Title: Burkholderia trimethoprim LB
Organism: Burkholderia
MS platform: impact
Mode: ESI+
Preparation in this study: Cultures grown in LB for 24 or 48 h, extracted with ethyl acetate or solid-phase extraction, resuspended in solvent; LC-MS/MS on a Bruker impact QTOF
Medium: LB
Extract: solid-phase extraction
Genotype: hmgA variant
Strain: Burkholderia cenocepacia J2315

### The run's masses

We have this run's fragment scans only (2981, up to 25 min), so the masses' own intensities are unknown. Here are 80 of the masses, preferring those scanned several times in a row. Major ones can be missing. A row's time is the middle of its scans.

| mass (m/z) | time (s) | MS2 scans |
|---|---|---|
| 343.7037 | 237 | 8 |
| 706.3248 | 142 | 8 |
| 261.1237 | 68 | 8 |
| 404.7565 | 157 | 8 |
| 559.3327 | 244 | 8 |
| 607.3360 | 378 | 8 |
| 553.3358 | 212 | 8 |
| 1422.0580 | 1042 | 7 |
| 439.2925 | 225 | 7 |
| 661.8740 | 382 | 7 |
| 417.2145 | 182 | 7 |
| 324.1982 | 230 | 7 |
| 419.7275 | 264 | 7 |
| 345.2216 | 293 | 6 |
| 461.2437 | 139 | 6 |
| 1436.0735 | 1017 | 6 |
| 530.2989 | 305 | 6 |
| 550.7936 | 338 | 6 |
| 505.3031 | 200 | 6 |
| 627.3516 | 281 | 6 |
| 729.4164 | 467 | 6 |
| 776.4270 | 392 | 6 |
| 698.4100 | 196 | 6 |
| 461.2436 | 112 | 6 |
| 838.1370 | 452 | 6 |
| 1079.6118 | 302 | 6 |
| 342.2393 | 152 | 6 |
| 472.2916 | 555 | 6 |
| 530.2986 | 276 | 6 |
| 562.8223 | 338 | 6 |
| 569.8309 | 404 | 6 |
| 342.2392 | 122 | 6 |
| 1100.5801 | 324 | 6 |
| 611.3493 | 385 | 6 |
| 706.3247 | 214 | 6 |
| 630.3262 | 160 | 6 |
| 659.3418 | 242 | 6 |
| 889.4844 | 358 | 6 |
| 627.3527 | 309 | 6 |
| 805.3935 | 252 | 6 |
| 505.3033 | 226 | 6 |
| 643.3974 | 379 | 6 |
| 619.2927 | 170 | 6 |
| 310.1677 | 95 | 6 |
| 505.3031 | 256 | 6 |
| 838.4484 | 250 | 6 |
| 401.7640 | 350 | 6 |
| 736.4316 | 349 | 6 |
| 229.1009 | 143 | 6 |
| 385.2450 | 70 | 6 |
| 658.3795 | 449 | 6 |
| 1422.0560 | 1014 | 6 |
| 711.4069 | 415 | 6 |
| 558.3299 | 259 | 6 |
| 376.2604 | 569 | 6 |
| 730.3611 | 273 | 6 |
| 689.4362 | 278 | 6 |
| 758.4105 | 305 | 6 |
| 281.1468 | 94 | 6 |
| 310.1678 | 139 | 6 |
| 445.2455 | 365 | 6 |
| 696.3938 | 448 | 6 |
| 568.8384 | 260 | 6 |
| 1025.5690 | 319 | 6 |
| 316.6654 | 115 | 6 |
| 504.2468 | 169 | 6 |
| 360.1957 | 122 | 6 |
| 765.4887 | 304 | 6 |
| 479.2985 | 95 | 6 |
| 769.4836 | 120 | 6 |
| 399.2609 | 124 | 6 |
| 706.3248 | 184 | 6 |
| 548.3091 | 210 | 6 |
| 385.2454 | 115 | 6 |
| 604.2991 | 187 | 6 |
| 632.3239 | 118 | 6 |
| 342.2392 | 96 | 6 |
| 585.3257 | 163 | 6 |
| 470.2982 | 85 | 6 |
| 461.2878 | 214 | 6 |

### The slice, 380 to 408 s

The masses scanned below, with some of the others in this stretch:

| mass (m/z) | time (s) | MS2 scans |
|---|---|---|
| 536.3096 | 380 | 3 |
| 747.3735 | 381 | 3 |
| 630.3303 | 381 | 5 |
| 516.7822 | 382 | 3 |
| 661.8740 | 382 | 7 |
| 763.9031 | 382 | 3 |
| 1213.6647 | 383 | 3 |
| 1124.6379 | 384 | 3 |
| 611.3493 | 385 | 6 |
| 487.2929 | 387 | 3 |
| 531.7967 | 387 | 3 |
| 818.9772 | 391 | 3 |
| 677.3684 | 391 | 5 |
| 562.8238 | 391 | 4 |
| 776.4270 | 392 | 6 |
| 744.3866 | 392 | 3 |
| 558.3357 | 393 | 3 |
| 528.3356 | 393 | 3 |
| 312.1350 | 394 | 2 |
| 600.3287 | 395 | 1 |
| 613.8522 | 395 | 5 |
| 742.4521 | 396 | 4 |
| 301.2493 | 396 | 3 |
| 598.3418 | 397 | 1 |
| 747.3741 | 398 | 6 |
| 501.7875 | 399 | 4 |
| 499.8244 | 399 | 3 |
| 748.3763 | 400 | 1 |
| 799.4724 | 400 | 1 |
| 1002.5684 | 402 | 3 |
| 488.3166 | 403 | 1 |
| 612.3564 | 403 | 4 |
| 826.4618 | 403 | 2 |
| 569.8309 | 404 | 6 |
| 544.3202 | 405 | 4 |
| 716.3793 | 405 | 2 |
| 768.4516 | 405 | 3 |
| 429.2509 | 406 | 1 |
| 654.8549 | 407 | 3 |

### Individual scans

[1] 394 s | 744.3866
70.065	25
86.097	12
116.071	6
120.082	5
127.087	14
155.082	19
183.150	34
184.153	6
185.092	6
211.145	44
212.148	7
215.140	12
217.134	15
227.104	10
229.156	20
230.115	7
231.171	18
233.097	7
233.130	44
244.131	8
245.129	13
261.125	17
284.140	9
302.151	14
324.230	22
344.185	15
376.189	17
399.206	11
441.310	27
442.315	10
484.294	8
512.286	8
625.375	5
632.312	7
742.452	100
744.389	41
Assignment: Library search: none. No confident formula. Small ions: 127.087 C6H11N2O+, 86.097 C5H12N+, 70.065 C4H8N+. Possible markers: 70.065 (proline immonium).

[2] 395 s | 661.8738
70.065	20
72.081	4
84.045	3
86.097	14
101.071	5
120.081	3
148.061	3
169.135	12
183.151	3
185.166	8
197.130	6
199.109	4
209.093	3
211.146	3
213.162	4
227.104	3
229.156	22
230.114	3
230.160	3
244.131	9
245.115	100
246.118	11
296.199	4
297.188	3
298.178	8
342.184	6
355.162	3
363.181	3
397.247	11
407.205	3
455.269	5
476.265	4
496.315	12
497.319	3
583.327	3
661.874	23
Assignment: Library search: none. No confident formula. Small ions: 101.071 C4H9N2O+, 86.097 C5H12N+, 70.065 C4H8N+. Possible markers: 70.065 (proline immonium).

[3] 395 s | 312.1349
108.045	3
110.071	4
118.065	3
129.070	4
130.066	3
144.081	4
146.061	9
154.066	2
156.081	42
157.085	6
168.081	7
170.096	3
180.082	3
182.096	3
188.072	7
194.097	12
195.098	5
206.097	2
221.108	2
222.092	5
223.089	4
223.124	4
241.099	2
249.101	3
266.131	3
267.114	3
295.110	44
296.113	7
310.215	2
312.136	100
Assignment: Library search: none. No confident formula. Small ions: 170.096 C12H12N+, 168.081 C12H10N+, 129.070 C10H9+, 118.065 C8H8N+, 110.071 C5H8N3+, 108.045 C6H6NO+.

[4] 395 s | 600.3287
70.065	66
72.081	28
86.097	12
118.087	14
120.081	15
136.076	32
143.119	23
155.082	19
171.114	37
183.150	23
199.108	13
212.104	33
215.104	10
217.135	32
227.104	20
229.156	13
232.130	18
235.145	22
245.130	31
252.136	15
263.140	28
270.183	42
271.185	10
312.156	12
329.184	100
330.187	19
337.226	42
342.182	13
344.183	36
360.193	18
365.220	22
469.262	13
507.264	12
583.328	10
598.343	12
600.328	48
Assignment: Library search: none. No confident formula. Small ions: 136.076 C8H10NO+, 120.081 C8H10N+, 72.081 C4H10N+, 70.065 C4H8N+. Possible markers: 136.076 (tyrosine immonium), 120.081 (phenylalanine immonium), 70.065 (proline immonium).

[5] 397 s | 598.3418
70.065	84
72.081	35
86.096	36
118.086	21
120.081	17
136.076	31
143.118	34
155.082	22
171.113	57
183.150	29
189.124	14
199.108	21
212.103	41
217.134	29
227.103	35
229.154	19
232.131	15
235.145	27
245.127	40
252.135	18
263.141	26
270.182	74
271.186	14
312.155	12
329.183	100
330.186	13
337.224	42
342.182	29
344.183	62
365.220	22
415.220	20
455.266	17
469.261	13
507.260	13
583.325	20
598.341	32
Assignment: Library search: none. No confident formula. Small ions: 155.082 C7H11N2O2+, 143.118 C7H15N2O+, 136.076 C8H10NO+, 120.081 C8H10N+, 118.086 C5H12NO2+, 86.096 C5H12N+, 72.081 C4H10N+, 70.065 C4H8N+. Possible markers: 136.076 (tyrosine immonium), 120.081 (phenylalanine immonium), 86.096 (leucine or isoleucine immonium).

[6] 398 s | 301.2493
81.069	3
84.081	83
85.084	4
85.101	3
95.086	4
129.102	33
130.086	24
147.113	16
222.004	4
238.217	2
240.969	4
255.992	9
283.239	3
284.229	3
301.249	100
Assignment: Level 2: Lys-C10:0 | C16H32N2O3 | [M+H]+ | CCCCCCCCCC(=O)NC(CCCCN)C(=O)O Ambiguous: C10:0 N-Acyl Lysine (CCCCCCCCCC(=O)NCCCCC(N)C(=O)O) fits too.
Annotated peaks:
81.069 = C6H9+
84.081 = C5H10N+
85.101 = C6H13+
95.086 = C7H11+
129.102 = C6H13N2O+
130.086 = C6H12NO2+
147.113 = C6H15N2O2+
238.217 = C15H28NO+ loss of CH5NO2
301.249 = C16H33N2O3+ (precursor)

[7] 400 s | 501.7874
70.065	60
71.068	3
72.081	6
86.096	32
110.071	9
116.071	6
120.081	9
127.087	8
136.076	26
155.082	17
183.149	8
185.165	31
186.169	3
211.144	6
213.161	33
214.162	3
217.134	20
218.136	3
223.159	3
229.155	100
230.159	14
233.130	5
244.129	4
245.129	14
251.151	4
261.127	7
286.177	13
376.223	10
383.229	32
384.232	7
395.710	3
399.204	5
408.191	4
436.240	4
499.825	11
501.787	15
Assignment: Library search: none. No confident formula. Small ions: 155.082 C7H11N2O2+, 136.076 C8H10NO+, 127.087 C6H11N2O+, 120.081 C8H10N+, 116.071 C5H10NO2+, 110.071 C5H8N3+, 86.096 C5H12N+, 72.081 C4H10N+, 70.065 C4H8N+. Possible markers: 136.076 (tyrosine immonium), 86.096 (leucine or isoleucine immonium), 70.065 (proline immonium).

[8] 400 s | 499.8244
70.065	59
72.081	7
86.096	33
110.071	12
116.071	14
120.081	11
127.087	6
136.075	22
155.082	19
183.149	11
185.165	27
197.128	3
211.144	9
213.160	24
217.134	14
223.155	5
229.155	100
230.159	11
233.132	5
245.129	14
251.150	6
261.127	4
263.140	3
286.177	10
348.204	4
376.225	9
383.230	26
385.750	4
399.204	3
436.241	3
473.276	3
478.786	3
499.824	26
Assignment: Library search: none. No confident formula. Small ions: 155.082 C7H11N2O2+, 136.075 C8H10NO+, 120.081 C8H10N+, 116.071 C5H10NO2+, 110.071 C5H8N3+, 86.096 C5H12N+, 72.081 C4H10N+, 70.065 C4H8N+. Possible markers: 136.075 (tyrosine immonium), 86.096 (leucine or isoleucine immonium), 70.065 (proline immonium).

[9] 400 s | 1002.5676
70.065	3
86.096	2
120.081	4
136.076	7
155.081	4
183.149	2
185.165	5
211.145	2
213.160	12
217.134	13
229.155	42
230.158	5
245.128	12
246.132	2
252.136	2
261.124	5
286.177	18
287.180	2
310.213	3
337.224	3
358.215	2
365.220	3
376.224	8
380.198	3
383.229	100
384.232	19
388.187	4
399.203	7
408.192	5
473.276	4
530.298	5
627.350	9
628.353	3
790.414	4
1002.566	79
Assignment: Ion formula probably C52H76N9O11+.
Annotated peaks:
136.076 = C8H10NO+
155.081 = C7H11N2O2+
185.165 = C10H21N2O+
213.160 = C11H21N2O2+
217.134 = C13H17N2O+
229.155 = C11H21N2O3+
245.128 = C14H17N2O2+
261.124 = C14H17N2O3+
1002.566 = C52H76N9O11+ (precursor)

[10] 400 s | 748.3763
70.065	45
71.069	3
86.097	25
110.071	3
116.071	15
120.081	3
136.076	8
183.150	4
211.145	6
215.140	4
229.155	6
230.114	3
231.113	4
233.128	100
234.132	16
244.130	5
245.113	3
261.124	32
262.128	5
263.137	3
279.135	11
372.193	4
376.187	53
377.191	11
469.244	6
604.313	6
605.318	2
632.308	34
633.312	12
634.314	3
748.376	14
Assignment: C39H51N6O9+; most likely C39H50N6O9 as [M+H]+. No structure assigned. Likely class: Polypeptides. The selected precursor is its M+1 isotope peak.

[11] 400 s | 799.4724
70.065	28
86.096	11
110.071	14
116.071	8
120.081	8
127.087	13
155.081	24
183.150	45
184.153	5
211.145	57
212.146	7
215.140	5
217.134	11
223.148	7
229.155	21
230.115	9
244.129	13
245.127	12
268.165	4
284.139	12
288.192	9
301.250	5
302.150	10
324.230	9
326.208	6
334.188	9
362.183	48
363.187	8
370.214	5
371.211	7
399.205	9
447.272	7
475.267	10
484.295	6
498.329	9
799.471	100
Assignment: Ion formula probably C40H63N8O9+.
Annotated peaks:
70.065 = C4H8N+
86.096 = C5H12N+
110.071 = C5H8N3+
116.071 = C5H10NO2+
120.081 = C8H10N+
127.087 = C6H11N2O+
155.081 = C7H11N2O2+
183.150 = C10H19N2O+
211.145 = C11H19N2O2+
215.140 = C10H19N2O3+
217.134 = C13H17N2O+
223.148 = C17H19+
229.155 = C11H21N2O3+
230.115 = C10H12N7+
245.127 = C14H17N2O2+
268.165 = C13H22N3O3+
284.139 = C16H18N3O2+
302.150 = C16H20N3O3+
334.188 = C16H24N5O3+
371.211 = C25H27N2O+
399.205 = C22H23N8+
447.272 = C22H35N6O4+
475.267 = C23H35N6O5+
484.295 = C31H38N3O2+
498.329 = C24H44N5O6+
799.471 = C40H63N8O9+ (precursor)

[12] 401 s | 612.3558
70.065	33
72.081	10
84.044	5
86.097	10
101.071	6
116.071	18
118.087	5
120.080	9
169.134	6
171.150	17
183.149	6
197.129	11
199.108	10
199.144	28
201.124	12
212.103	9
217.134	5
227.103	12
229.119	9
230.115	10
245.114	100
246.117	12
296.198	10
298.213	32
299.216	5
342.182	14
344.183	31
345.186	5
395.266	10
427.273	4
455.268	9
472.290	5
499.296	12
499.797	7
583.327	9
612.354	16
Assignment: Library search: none. No confident formula. Small ions: 171.150 C9H19N2O+, 169.134 C9H17N2O+, 120.080 C8H10N+, 116.071 C5H10NO2+, 101.071 C4H9N2O+, 86.097 C5H12N+, 84.044 C4H6NO+, 72.081 C4H10N+, 70.065 C4H8N+. Possible markers: 70.065 (proline immonium).

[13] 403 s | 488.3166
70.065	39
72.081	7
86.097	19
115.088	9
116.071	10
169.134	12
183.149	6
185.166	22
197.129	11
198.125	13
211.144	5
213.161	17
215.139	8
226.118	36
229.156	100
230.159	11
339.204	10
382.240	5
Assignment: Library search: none. No confident formula. Small ions: 86.097 C5H12N+, 72.081 C4H10N+, 70.065 C4H8N+. Possible markers: 86.097 (leucine or isoleucine immonium), 70.065 (proline immonium).

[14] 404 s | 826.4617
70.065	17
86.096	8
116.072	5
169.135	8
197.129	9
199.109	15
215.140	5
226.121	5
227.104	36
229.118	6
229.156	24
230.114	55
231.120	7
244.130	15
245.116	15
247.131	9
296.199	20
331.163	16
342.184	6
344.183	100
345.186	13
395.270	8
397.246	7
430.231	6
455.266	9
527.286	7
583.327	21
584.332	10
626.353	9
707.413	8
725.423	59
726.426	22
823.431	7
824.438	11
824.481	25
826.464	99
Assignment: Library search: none. No confident formula. Small ions: 86.096 C5H12N+, 70.065 C4H8N+. Possible markers: 70.065 (proline immonium).

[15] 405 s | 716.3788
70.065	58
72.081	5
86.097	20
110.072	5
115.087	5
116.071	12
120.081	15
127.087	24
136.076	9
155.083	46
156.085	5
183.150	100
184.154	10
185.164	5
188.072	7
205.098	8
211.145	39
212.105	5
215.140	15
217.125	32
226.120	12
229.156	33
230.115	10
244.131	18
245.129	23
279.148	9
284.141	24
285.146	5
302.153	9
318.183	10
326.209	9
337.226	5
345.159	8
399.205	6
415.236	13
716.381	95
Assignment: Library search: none. No confident formula. Small ions: 127.087 C6H11N2O+, 116.071 C5H10NO2+, 86.097 C5H12N+, 70.065 C4H8N+. Possible markers: 86.097 (leucine or isoleucine immonium), 70.065 (proline immonium).

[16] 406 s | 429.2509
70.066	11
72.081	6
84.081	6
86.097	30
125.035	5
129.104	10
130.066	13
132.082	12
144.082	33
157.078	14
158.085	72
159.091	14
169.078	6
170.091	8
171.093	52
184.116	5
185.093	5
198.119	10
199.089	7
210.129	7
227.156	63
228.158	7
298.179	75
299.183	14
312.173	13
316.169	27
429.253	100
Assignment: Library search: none. No confident formula. Small ions: 72.081 C4H10N+, 70.066 C4H8N+. Possible markers: 70.066 (proline immonium).

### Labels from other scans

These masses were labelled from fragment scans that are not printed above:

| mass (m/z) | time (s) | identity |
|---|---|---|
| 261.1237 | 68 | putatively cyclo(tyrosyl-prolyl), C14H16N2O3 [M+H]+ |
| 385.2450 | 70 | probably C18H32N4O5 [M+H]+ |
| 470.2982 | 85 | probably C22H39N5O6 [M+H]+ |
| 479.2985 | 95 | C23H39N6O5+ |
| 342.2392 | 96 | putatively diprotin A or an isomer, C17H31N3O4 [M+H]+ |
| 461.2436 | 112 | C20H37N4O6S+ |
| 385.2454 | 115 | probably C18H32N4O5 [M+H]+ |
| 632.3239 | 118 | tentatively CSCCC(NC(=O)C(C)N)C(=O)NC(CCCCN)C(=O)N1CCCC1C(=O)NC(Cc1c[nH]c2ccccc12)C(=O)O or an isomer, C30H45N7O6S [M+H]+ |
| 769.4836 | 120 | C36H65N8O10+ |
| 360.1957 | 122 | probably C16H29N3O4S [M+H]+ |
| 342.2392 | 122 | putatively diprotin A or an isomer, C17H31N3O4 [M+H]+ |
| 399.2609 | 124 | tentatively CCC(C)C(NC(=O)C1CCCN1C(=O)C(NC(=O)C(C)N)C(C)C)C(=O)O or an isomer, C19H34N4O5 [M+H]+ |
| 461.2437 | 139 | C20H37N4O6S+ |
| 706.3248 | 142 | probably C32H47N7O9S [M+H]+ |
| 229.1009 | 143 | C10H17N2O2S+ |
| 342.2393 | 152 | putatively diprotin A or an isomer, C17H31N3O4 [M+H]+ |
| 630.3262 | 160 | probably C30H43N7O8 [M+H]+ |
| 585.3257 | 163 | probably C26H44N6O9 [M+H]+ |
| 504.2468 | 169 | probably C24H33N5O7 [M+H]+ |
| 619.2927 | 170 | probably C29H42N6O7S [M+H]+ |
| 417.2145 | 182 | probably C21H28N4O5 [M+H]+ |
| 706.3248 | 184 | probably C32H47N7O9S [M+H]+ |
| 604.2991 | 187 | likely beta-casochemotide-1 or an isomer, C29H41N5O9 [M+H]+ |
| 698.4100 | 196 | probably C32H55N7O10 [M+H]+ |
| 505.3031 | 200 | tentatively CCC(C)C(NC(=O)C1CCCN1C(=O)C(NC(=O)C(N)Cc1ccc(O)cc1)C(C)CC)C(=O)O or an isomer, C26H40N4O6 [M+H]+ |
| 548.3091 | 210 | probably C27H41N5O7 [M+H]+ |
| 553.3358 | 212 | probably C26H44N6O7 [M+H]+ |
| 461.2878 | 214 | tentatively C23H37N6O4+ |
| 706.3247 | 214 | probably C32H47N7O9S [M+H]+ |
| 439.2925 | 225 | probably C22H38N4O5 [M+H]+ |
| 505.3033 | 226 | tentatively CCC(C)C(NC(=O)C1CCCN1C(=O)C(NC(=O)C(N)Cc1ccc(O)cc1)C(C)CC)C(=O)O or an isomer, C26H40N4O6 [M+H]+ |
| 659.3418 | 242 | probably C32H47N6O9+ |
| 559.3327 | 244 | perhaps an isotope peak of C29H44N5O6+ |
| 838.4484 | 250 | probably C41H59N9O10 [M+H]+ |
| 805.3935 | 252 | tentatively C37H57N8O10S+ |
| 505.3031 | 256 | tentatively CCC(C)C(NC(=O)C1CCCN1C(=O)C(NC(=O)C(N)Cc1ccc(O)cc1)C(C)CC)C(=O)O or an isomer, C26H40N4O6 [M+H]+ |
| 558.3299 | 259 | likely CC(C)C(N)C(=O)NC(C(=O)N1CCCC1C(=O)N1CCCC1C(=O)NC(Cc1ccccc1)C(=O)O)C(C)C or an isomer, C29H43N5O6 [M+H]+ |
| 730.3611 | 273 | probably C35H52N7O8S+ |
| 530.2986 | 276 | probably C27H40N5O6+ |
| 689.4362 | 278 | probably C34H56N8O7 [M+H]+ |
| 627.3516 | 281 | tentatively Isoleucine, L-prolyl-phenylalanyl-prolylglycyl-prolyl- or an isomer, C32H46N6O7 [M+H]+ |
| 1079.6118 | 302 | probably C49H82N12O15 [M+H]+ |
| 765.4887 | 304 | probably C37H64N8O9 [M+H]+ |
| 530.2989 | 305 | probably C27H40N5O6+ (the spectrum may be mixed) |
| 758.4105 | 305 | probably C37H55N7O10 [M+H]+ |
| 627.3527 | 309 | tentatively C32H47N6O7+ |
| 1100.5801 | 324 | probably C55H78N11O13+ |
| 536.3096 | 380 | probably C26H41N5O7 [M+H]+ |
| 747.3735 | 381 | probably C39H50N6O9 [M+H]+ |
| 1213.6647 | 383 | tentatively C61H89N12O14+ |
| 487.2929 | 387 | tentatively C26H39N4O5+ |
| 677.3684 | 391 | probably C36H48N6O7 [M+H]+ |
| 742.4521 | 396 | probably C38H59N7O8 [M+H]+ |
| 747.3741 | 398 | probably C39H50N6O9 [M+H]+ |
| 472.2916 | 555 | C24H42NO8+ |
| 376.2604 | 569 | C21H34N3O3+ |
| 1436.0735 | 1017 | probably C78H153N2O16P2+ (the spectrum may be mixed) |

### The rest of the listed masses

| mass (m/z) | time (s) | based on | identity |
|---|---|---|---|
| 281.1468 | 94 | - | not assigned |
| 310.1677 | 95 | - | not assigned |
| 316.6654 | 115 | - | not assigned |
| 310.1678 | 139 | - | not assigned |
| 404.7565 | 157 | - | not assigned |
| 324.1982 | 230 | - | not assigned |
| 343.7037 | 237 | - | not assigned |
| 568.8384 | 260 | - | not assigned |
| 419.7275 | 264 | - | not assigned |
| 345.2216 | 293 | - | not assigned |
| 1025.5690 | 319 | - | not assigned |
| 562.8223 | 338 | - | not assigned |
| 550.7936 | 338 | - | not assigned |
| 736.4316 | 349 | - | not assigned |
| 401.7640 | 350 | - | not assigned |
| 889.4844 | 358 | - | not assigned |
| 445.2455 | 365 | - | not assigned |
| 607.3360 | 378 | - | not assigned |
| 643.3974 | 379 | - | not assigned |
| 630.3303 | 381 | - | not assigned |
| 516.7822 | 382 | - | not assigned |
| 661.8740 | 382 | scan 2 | not assigned |
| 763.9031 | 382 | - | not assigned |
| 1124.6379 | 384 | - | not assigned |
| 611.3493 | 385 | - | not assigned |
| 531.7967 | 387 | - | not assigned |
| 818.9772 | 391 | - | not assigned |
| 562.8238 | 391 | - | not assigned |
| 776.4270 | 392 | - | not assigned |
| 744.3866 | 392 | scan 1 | not assigned |
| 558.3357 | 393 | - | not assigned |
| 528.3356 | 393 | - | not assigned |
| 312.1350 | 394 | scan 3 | not assigned |
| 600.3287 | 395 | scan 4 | not assigned |
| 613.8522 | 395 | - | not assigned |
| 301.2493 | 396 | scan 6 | putatively Lys-C10:0 or an isomer, C16H32N2O3 [M+H]+ |
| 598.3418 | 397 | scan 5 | not assigned |
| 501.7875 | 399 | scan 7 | not assigned |
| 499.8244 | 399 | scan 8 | not assigned |
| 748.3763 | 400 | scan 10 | perhaps an isotope peak of C39H51N6O9+ |
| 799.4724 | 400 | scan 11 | tentatively C40H63N8O9+ |
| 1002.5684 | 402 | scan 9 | tentatively C52H76N9O11+ |
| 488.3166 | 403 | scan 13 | not assigned |
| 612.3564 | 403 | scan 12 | not assigned |
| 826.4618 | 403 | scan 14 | not assigned |
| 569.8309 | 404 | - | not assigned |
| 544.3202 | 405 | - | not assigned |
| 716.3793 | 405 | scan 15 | not assigned |
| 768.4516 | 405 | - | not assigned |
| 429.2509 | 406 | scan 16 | not assigned |
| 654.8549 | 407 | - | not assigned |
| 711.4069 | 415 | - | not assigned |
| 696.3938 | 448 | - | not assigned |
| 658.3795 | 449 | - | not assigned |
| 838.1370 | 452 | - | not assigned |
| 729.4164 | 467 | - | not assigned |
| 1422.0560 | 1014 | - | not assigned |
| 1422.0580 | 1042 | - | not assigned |